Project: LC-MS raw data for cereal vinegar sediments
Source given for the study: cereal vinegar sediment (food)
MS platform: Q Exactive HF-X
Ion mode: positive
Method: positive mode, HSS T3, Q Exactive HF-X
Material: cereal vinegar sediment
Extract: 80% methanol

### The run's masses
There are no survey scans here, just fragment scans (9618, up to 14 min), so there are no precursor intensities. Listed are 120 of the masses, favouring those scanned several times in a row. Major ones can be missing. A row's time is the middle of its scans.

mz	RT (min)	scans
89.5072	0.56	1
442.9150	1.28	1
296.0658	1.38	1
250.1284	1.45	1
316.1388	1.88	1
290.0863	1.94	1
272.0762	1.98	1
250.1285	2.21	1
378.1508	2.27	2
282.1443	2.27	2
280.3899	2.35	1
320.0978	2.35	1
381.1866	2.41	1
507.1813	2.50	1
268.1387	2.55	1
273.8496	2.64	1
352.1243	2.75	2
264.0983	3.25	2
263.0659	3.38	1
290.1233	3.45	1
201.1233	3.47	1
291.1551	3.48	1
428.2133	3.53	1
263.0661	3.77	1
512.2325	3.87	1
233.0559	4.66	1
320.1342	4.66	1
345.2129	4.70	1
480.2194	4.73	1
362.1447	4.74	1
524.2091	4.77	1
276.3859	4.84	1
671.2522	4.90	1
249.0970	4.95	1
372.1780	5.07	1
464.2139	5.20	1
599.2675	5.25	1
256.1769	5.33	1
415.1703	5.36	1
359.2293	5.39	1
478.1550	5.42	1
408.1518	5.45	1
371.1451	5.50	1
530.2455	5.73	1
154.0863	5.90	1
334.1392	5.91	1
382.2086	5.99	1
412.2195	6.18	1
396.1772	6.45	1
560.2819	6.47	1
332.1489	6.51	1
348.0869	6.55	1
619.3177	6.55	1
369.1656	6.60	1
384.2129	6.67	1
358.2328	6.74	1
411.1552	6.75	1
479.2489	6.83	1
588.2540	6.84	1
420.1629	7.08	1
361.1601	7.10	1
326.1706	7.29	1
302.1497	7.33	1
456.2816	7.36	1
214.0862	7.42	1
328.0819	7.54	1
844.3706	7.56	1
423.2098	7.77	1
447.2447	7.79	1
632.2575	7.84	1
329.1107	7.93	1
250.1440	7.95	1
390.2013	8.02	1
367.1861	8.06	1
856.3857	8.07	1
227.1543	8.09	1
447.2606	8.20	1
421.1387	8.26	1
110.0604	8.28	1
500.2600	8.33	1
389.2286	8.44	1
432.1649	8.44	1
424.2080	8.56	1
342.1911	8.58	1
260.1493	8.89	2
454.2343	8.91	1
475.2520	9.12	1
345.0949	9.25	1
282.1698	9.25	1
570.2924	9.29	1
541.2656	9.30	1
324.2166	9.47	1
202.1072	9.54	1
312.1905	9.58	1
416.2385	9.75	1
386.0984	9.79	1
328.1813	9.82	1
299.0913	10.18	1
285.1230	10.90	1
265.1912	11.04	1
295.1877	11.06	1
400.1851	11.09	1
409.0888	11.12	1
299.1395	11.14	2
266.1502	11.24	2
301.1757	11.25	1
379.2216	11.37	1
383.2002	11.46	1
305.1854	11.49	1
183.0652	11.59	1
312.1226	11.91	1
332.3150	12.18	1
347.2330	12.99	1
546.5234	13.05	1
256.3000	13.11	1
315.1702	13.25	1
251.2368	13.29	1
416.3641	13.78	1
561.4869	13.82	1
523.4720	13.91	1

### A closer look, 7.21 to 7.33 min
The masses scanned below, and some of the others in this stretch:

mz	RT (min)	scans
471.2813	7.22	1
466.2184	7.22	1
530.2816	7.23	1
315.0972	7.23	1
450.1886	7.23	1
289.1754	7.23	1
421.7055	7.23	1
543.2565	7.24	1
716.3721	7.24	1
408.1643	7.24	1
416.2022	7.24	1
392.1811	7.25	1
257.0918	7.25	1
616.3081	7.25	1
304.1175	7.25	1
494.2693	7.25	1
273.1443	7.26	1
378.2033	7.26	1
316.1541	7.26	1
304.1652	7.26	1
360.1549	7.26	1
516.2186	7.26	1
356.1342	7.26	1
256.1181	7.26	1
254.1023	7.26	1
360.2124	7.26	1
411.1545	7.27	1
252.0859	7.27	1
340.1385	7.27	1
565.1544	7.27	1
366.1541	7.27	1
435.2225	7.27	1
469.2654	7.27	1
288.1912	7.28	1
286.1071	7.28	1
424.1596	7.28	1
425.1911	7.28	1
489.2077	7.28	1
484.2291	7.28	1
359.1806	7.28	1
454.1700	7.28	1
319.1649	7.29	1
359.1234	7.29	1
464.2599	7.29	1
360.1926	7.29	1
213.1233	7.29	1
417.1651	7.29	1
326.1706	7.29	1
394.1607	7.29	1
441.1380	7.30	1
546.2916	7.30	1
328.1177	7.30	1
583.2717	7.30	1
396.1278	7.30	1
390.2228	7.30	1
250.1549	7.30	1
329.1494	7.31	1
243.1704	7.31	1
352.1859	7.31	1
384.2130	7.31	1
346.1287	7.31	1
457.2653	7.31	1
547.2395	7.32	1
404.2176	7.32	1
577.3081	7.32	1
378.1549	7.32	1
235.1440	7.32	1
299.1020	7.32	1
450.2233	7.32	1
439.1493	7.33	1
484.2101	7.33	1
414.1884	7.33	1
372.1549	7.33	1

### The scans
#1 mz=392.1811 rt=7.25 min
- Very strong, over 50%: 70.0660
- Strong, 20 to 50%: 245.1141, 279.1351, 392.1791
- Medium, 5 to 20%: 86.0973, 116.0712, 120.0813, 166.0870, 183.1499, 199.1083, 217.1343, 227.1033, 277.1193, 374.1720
Likely formula C19H25N3O6 ([M+H]+, ion C19H26N3O6+).
Structure candidates for C19H25N3O6 [M+H]+, most likely first:
- Pro-Phe-Glu, O=C(O)CCC(NC(=O)C(Cc1ccccc1)NC(=O)C1CCCN1)C(=O)O, p=9%
- Pro-Glu-Phe, O=C(O)CCC(NC(=O)C1CCCN1)C(=O)NC(Cc1ccccc1)C(=O)O, p=9%
- COC(=O)C(CC(=O)O)NC(=O)C1CCCN1C(=O)C(N)Cc1ccccc1 (in silico), p=3%
- not listed, p=79%
Annotated peaks:
- 70.0660 C4H8N+
- 86.0973 C5H12N+
- 116.0712 C5H10NO2+
- 120.0813 C8H10N+
- 166.0870 C9H12NO2+
- 183.1499 C10H19N2O+
- 199.1083 C9H15N2O3+
- 217.1343 C13H17N2O+
- 227.1033 C10H15N2O4+
- 245.1141 C10H17N2O5+
- 277.1193 C14H17N2O4+
- 279.1351 C14H19N2O4+
- 374.1720 C19H24N3O5+ loss of H2O
- 392.1791 precursor

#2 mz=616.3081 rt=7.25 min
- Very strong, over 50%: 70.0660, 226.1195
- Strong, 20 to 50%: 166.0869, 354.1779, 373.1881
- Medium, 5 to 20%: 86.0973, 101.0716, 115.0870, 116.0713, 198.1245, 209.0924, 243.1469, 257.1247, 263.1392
[M+H]+ of C29H41N7O8; a weak lead is NC(=O)CCC(NC(=O)C1CCCN1)C(=O)NC(CCC(N)=O)C(=O)N1CCCC1C(=O)NC(Cc1ccccc1)C(=O)O or something close to it. Likely class: Polypeptides.
Annotated peaks:
- 70.0660 C4H8N+
- 86.0973 C5H12N+
- 101.0716 C4H9N2O+
- 115.0870 C5H11N2O+
- 116.0713 C5H10NO2+
- 166.0869 C9H12NO2+
- 198.1245 C9H16N3O2+
- 209.0924 C10H13N2O3+
- 226.1195 C10H16N3O3+
- 243.1469 C10H19N4O3+
- 263.1392 C12H17N5O2+•
- 354.1779 C15H24N5O5+

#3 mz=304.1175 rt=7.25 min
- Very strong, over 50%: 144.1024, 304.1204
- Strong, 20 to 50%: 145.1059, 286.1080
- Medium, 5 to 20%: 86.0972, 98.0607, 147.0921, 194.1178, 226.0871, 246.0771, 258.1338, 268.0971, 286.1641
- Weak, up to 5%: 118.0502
Best ion formula, uncertain: C16H18NO5+.

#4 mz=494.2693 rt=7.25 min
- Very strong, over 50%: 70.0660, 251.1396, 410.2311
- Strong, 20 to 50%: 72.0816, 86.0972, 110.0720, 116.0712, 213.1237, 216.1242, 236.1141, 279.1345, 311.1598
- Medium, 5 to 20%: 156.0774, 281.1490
Fragments with one fitting formula: 156.0774 C6H10N3O2+, 116.0712 C5H10NO2+, 110.0720 C5H8N3+, 86.0972 C5H12N+, 72.0816 C4H10N+, 70.0660 C4H8N+.

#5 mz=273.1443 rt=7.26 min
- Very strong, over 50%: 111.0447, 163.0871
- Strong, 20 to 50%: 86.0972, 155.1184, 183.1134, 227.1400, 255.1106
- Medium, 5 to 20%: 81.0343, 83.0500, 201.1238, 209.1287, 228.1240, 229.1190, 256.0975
Composition C12H21N2O5+; not identified further.
Annotated peaks:
- 81.0343 C5H5O+
- 83.0500 C5H7O+
- 86.0972 C5H12N+
- 111.0447 C6H7O2+
- 155.1184 C8H15N2O+
- 163.0871 C9H11N2O+
- 183.1134 C9H15N2O2+ loss of C3H6O3
- 201.1238 C9H17N2O3+ loss of C3H4O2
- 209.1287 C11H17N2O2+ loss of CH2O2 + H2O
- 227.1400 C11H19N2O3+ loss of CH2O2
- 228.1240 C11H18NO4+ loss of CH3NO
- 229.1190 C10H17N2O4+ loss of C2H4O
- 255.1106 C12H17NO5+•

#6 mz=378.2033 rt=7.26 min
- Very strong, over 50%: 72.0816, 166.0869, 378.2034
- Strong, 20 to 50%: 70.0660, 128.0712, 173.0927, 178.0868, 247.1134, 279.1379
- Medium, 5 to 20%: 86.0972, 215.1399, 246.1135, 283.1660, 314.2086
Fragments with one fitting formula: 173.0927 C7H13N2O3+, 128.0712 C6H10NO2+, 86.0972 C5H12N+, 72.0816 C4H10N+, 70.0660 C4H8N+.

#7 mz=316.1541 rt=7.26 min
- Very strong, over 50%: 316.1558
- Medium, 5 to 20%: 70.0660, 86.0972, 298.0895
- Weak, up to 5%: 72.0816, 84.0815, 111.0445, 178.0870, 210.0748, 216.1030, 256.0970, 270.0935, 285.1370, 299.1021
Fragments with one fitting formula: 111.0445 C6H7O2+, 86.0972 C5H12N+, 84.0815 C5H10N+, 72.0816 C4H10N+, 70.0660 C4H8N+.

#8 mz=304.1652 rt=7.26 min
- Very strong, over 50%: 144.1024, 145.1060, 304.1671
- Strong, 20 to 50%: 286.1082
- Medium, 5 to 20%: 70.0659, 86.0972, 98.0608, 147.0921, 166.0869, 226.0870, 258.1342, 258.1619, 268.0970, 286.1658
Likely formula C16H21N3O3 ([M+H]+, ion C16H22N3O3+).

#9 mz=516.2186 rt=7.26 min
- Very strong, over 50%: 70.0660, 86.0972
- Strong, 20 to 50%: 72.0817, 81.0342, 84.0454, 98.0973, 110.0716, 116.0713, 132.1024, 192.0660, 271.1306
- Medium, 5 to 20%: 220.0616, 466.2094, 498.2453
Fragments with one fitting formula: 132.1024 C6H14NO2+, 116.0713 C5H10NO2+, 110.0716 C5H8N3+, 98.0973 C6H12N+, 86.0972 C5H12N+, 84.0454 C4H6NO+, 81.0342 C5H5O+, 72.0817 C4H10N+, 70.0660 C4H8N+. Candidate ion formulas, none certain: C22H34N3O11+ 0.11.

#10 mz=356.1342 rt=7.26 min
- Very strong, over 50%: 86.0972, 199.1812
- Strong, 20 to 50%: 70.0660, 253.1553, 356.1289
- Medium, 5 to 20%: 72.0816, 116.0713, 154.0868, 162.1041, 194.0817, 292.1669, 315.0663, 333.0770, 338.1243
Best ion formula, uncertain: C16H22NO8+.
Annotated peaks:
- 70.0660 C4H8N+
- 72.0816 C4H10N+
- 86.0972 C5H12N+
- 116.0713 C5H10NO2+
- 154.0868 C8H12NO2+
- 162.1041 C11H14O+•
- 194.0817 C10H12NO3+
- 338.1243 C16H20NO7+ loss of H2O

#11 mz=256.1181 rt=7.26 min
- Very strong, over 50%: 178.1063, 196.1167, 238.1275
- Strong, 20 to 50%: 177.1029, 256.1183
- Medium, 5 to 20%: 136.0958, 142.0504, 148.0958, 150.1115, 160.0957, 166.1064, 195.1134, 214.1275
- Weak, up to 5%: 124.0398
Best ion formula, uncertain: C12H18NO5+. This ion alone may not settle the call.

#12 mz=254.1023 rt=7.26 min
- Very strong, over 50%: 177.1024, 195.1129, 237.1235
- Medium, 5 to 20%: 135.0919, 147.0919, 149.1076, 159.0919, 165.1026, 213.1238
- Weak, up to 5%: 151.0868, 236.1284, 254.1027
Best ion formula, uncertain: C12H16NO5+. This scan alone may not settle the call. Much of the strong signal is not assigned to this ion.

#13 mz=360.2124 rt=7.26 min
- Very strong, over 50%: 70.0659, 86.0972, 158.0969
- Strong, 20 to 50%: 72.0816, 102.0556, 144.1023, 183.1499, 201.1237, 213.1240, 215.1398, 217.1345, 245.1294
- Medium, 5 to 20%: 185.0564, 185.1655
Best ion formula, uncertain: C16H30N3O6+.
Annotated peaks:
- 70.0659 C4H8N+
- 72.0816 C4H10N+
- 86.0972 C5H12N+
- 102.0556 C4H8NO2+
- 144.1023 C7H14NO2+
- 158.0969 C11H12N+
- 183.1499 C10H19N2O+
- 185.0564 C7H9N2O4+
- 185.1655 C10H21N2O+
- 201.1237 C9H17N2O3+
- 213.1240 C10H17N2O3+
- 215.1398 C10H19N2O3+
- 217.1345 C13H17N2O+
- 245.1294 C14H17N2O2+

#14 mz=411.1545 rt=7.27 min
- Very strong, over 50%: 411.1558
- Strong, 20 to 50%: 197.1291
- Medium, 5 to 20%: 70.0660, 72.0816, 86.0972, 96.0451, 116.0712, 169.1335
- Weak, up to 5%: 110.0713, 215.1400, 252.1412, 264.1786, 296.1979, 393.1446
Fragments with one fitting formula: 116.0712 C5H10NO2+, 110.0713 C5H8N3+, 96.0451 C5H6NO+, 86.0972 C5H12N+, 72.0816 C4H10N+, 70.0660 C4H8N+. Candidate ion formulas, none certain: C14H27N4O8S+ 0.16.

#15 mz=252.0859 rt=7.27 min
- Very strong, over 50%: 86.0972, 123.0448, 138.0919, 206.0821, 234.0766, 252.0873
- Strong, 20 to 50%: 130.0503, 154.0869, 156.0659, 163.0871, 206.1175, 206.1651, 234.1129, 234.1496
Best ion formula, uncertain: C12H14NO5+.
Annotated peaks:
- 123.0448 C7H7O2+
- 130.0503 C5H8NO3+
- 138.0919 C8H12NO+
- 154.0869 C8H12NO2+ loss of C4H2O3
- 156.0659 C7H10NO3+ loss of C5H4O2
- 206.0821 C11H12NO3+ loss of CH2O2
- 234.0766 C12H12NO4+ loss of H2O
- 252.0873 precursor

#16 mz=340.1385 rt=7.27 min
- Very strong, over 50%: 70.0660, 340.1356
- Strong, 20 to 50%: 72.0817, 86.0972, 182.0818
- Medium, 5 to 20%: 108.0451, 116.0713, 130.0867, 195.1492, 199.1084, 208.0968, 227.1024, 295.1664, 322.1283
Losses from the precursor: C5H8O4 to 208.0968. Candidate ion formulas, none certain: C16H22NO7+ 0.85. If right, neutral C16H21NO7, [M+H]+. If C16H22NO7+: fragments: 208.0968 C11H14NO3+, 182.0818 C9H12NO3+, 130.0867 C6H12NO2+, 116.0713 C5H10NO2+, 108.0451 C6H6NO+, 86.0972 C5H12N+, 72.0817 C4H10N+, 70.0660 C4H8N+.

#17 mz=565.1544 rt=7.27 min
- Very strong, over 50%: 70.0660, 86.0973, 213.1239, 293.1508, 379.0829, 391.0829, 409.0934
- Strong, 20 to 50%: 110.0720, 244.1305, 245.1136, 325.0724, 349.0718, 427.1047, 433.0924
Fragments with one fitting formula: 110.0720 C5H8N3+, 86.0973 C5H12N+, 70.0660 C4H8N+.

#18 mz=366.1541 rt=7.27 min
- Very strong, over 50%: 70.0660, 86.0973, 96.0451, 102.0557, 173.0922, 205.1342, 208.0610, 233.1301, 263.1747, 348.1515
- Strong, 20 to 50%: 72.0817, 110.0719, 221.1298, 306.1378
Fragments with one fitting formula: 110.0719 C5H8N3+, 102.0557 C4H8NO2+, 96.0451 C5H6NO+, 86.0973 C5H12N+, 72.0817 C4H10N+, 70.0660 C4H8N+.

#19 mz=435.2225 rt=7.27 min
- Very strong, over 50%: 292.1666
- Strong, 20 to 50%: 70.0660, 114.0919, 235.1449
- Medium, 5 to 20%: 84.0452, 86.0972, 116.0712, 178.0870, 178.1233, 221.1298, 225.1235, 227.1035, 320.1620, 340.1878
Fragments with one fitting formula: 116.0712 C5H10NO2+, 114.0919 C6H12NO+, 86.0972 C5H12N+, 84.0452 C4H6NO+, 70.0660 C4H8N+.

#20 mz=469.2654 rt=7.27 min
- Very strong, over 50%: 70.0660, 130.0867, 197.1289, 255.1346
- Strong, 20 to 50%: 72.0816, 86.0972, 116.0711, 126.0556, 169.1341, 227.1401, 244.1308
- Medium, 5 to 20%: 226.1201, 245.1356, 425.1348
Fragments with one fitting formula: 169.1341 C9H17N2O+, 130.0867 C6H12NO2+, 126.0556 C6H8NO2+, 116.0711 C5H10NO2+, 86.0972 C5H12N+, 72.0816 C4H10N+, 70.0660 C4H8N+. Candidate ion formulas, none certain: C22H37N4O7+ 0.18.

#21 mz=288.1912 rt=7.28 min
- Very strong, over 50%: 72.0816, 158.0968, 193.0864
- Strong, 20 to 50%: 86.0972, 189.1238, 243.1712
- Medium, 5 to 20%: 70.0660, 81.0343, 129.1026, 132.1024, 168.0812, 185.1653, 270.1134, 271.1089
Losses from the precursor: CH3NO to 243.1712. Fragments with one fitting formula: 132.1024 C6H14NO2+, 129.1026 C6H13N2O+, 86.0972 C5H12N+, 81.0343 C5H5O+, 72.0816 C4H10N+, 70.0660 C4H8N+. Candidate ion formulas, none certain: C13H26N3O4+ 0.17.

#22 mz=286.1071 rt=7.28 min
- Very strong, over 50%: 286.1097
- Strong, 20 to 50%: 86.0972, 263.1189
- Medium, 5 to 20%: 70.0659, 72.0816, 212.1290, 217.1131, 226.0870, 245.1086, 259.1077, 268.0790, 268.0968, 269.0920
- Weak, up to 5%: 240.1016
Best ion formula, uncertain: C16H16NO4+.

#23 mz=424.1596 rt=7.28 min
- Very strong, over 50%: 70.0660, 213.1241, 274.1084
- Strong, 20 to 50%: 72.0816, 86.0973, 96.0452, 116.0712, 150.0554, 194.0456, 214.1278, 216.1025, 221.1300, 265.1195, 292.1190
Losses from the precursor: C5H8O4 to 292.1190. Fragments with one fitting formula: 116.0712 C5H10NO2+, 96.0452 C5H6NO+, 86.0973 C5H12N+, 72.0816 C4H10N+, 70.0660 C4H8N+.

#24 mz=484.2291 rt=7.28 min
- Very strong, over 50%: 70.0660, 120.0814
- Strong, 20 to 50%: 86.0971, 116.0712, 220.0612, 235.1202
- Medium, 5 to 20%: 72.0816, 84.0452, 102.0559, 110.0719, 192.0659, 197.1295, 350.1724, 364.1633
Best ion formula, uncertain: C22H34N3O9+.
Annotated peaks:
- 70.0660 C4H8N+
- 72.0816 C4H10N+
- 84.0452 C4H6NO+
- 86.0971 C5H12N+
- 102.0559 C4H8NO2+
- 110.0719 C5H8N3+
- 116.0712 C5H10NO2+
- 120.0814 C8H10N+
- 192.0659 C10H10NO3+
- 197.1295 C10H17N2O2+
- 220.0612 C11H10NO4+
- 350.1724 C17H24N3O5+
- 364.1633 C15H26NO9+

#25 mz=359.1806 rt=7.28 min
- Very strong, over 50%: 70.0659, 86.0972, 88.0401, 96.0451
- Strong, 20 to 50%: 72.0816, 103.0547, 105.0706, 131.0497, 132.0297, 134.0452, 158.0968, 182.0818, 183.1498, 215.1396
Best ion formula, uncertain: C16H27N2O7+. This ion alone may not settle the call.
Annotated peaks:
- 70.0659 C4H8N+
- 72.0816 C4H10N+
- 86.0972 C5H12N+
- 88.0401 C3H6NO2+
- 96.0451 C5H6NO+
- 103.0547 C8H7+
- 105.0706 C8H9+
- 131.0497 C9H7O+
- 132.0297 C4H6NO4+
- 134.0452 C4H8NO4+
- 158.0968 C11H12N+
- 182.0818 C9H12NO3+
- 183.1498 C10H19N2O+
- 215.1396 C10H19N2O3+

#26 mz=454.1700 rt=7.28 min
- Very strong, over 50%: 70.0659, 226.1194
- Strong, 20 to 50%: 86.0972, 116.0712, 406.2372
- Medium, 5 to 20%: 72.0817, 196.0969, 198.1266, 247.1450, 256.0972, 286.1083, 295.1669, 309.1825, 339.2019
Fragments with one fitting formula: 116.0712 C5H10NO2+, 86.0972 C5H12N+, 72.0817 C4H10N+, 70.0659 C4H8N+.

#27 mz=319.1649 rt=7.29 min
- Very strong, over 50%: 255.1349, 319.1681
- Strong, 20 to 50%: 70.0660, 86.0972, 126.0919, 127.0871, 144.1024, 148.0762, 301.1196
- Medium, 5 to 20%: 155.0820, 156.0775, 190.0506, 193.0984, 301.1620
Best ion formula, uncertain: C17H23N2O4+. This scan alone may not settle the call.
Structure candidates for C17H22N2O4 [M+H]+, most likely first:
- CC(=O)N1CCCC(C(=O)NC(Cc2ccccc2)C(=O)O)C1, p=9%
- CCC(=O)N1CCCC1C(=O)NC(Cc1ccccc1)C(=O)O (in silico), p=7%
- not listed, p=84%
Annotated peaks:
- 70.0660 C4H8N+
- 86.0972 C5H12N+
- 126.0919 C7H12NO+
- 127.0871 C6H11N2O+
- 144.1024 C7H14NO2+
- 148.0762 C9H10NO+
- 155.0820 C7H11N2O2+
- 190.0506 C10H8NO3+
- 193.0984 C10H13N2O2+
- 255.1349 C12H19N2O4+ loss of C5H4
- 319.1681 precursor

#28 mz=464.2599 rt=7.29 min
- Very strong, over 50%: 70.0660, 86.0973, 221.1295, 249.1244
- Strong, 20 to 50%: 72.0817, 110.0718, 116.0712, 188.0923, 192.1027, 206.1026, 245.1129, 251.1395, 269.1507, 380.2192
Fragments with one fitting formula: 116.0712 C5H10NO2+, 110.0718 C5H8N3+, 86.0973 C5H12N+, 72.0817 C4H10N+, 70.0660 C4H8N+.

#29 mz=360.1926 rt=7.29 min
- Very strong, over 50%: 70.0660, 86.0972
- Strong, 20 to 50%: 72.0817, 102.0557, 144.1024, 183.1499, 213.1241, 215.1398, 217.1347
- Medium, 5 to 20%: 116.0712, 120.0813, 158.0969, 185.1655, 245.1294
Likely formula C19H25N3O4 ([M+H]+, ion C19H26N3O4+). This scan alone may not settle the call.
Structure candidates for C19H25N3O4 [M+H]+, most likely first:
- Pro-Phe-Pro, O=C(NC(Cc1ccccc1)C(=O)N1CCCC1C(=O)O)C1CCCN1, p=46%
- Phe-Pro-Pro, NC(Cc1ccccc1)C(=O)N1CCCC1C(=O)N1CCCC1C(=O)O, p=3%
- not listed, p=51%
Annotated peaks:
- 70.0660 C4H8N+
- 72.0817 C4H10N+
- 86.0972 C5H12N+
- 102.0557 C4H8NO2+
- 116.0712 C5H10NO2+
- 120.0813 C8H10N+
- 144.1024 C7H14NO2+
- 158.0969 C11H12N+
- 183.1499 C10H19N2O+
- 185.1655 C10H21N2O+
- 213.1241 C10H17N2O3+
- 215.1398 C10H19N2O3+
- 217.1347 C13H17N2O+
- 245.1294 C14H17N2O2+

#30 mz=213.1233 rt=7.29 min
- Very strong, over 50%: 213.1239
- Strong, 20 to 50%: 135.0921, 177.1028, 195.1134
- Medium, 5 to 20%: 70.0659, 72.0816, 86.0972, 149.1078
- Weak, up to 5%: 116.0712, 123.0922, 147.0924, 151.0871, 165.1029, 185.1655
Composition C10H17N2O3+; not identified further. Likely class: Diazines. Possibly formed in the source.
Annotated peaks:
- 70.0659 C4H8N+
- 72.0816 C4H10N+
- 86.0972 C5H12N+
- 116.0712 C5H10NO2+ loss of C5H7NO
- 123.0922 C7H11N2+ loss of C3H6O3
- 135.0921 C8H11N2+ loss of C2H6O3
- 147.0924 C9H11N2+
- 149.1078 C9H13N2+ loss of CH2O2 + H2O
- 151.0871 C8H11N2O+ loss of C2H6O2
- 165.1029 C9H13N2O+ loss of CH4O2
- 177.1028 C10H13N2O+ loss of 2 H2O
- 195.1134 C10H15N2O2+ loss of H2O
- 213.1239 precursor

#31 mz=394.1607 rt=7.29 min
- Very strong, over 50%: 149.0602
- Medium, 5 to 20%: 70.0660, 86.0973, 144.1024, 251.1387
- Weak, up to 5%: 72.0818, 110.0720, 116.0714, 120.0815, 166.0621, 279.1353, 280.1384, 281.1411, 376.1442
Fragments with one fitting formula: 144.1024 C7H14NO2+, 86.0973 C5H12N+, 70.0660 C4H8N+. Candidate ion formulas, none certain: C18H24N3O7+ 0.36.

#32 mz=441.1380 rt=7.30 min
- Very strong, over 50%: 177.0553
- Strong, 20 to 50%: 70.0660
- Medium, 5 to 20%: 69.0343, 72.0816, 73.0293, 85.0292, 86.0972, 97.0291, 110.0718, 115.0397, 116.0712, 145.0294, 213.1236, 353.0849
Fragments with one fitting formula: 116.0712 C5H10NO2+, 115.0397 C5H7O3+, 110.0718 C5H8N3+, 97.0291 C5H5O2+, 86.0972 C5H12N+, 85.0292 C4H5O2+, 73.0293 C3H5O2+, 72.0816 C4H10N+, 70.0660 C4H8N+, 69.0343 C4H5O+.

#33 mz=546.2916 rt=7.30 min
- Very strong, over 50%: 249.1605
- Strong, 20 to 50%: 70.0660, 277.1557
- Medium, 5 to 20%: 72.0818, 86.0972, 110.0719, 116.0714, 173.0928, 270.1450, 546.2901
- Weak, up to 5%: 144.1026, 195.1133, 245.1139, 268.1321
Fragments with one fitting formula: 173.0928 C7H13N2O3+, 116.0714 C5H10NO2+, 110.0719 C5H8N3+, 86.0972 C5H12N+, 70.0660 C4H8N+.

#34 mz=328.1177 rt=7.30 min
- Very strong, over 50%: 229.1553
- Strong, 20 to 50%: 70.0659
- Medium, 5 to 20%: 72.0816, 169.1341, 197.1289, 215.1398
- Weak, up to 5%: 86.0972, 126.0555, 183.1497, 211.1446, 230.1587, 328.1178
Best ion formula, uncertain: C18H18NO5+. This ion alone may not settle the call. Much of the strong signal is not assigned to this ion.

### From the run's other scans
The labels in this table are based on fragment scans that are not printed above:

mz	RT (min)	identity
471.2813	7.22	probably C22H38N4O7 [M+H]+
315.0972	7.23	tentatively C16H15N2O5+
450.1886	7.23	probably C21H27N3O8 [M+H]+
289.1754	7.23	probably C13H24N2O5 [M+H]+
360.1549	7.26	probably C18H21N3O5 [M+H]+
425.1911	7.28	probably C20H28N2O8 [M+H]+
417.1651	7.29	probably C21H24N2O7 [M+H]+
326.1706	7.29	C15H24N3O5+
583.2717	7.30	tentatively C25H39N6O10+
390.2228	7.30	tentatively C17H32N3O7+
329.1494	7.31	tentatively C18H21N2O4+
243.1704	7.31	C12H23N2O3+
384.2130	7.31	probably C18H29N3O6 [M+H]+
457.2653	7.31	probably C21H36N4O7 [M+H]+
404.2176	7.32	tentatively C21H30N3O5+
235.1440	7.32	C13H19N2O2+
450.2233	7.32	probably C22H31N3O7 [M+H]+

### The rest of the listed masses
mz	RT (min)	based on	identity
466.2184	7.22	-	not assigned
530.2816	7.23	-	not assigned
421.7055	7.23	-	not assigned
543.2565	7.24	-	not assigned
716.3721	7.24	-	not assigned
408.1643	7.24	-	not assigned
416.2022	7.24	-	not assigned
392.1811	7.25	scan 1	probably C19H25N3O6 [M+H]+
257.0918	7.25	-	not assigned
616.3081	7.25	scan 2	tentatively NC(=O)CCC(NC(=O)C1CCCN1)C(=O)NC(CCC(N)=O)C(=O)N1CCCC1C(=O)NC(Cc1ccccc1)C(=O)O or an isomer, C29H41N7O8 [M+H]+
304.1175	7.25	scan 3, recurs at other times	tentatively C16H18NO5+ (perhaps background, or a peak's tail)
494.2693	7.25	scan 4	not assigned
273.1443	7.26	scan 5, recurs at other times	C12H21N2O5+ (perhaps background, or a peak's tail)
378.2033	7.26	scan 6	not assigned
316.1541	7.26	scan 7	not assigned
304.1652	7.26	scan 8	probably C16H21N3O3 [M+H]+
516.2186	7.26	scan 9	not assigned
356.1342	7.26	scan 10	tentatively C16H22NO8+
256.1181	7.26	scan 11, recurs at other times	tentatively C12H18NO5+ (perhaps background, or a peak's tail)
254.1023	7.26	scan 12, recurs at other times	tentatively C12H16NO5+ (the spectrum may be mixed) (perhaps background, or a peak's tail)
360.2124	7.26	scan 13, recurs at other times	tentatively C16H30N3O6+ (perhaps background, or a peak's tail)
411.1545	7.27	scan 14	not assigned
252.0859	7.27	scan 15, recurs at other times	tentatively C12H14NO5+ (perhaps background, or a peak's tail)
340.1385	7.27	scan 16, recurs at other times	not assigned (perhaps background, or a peak's tail)
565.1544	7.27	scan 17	not assigned
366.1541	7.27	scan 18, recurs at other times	not assigned (perhaps background, or a peak's tail)
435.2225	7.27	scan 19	not assigned
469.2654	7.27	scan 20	not assigned
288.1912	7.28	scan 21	not assigned
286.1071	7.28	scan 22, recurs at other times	tentatively C16H16NO4+ (perhaps background, or a peak's tail)
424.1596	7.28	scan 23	not assigned
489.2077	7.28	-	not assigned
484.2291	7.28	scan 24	tentatively C22H34N3O9+
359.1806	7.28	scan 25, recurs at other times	tentatively C16H27N2O7+ (perhaps background, or a peak's tail)
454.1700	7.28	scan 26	not assigned
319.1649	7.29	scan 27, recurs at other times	tentatively C17H23N2O4+ (perhaps background, or a peak's tail)
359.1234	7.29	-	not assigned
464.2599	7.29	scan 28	not assigned
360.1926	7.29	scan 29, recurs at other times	probably C19H25N3O4 [M+H]+ (perhaps background, or a peak's tail)
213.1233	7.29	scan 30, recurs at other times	C10H17N2O3+ (perhaps background, or a peak's tail)
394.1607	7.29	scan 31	not assigned
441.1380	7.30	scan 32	not assigned
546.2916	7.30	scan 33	not assigned
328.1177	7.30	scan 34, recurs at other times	tentatively C18H18NO5+ (the spectrum may be mixed) (perhaps background, or a peak's tail)
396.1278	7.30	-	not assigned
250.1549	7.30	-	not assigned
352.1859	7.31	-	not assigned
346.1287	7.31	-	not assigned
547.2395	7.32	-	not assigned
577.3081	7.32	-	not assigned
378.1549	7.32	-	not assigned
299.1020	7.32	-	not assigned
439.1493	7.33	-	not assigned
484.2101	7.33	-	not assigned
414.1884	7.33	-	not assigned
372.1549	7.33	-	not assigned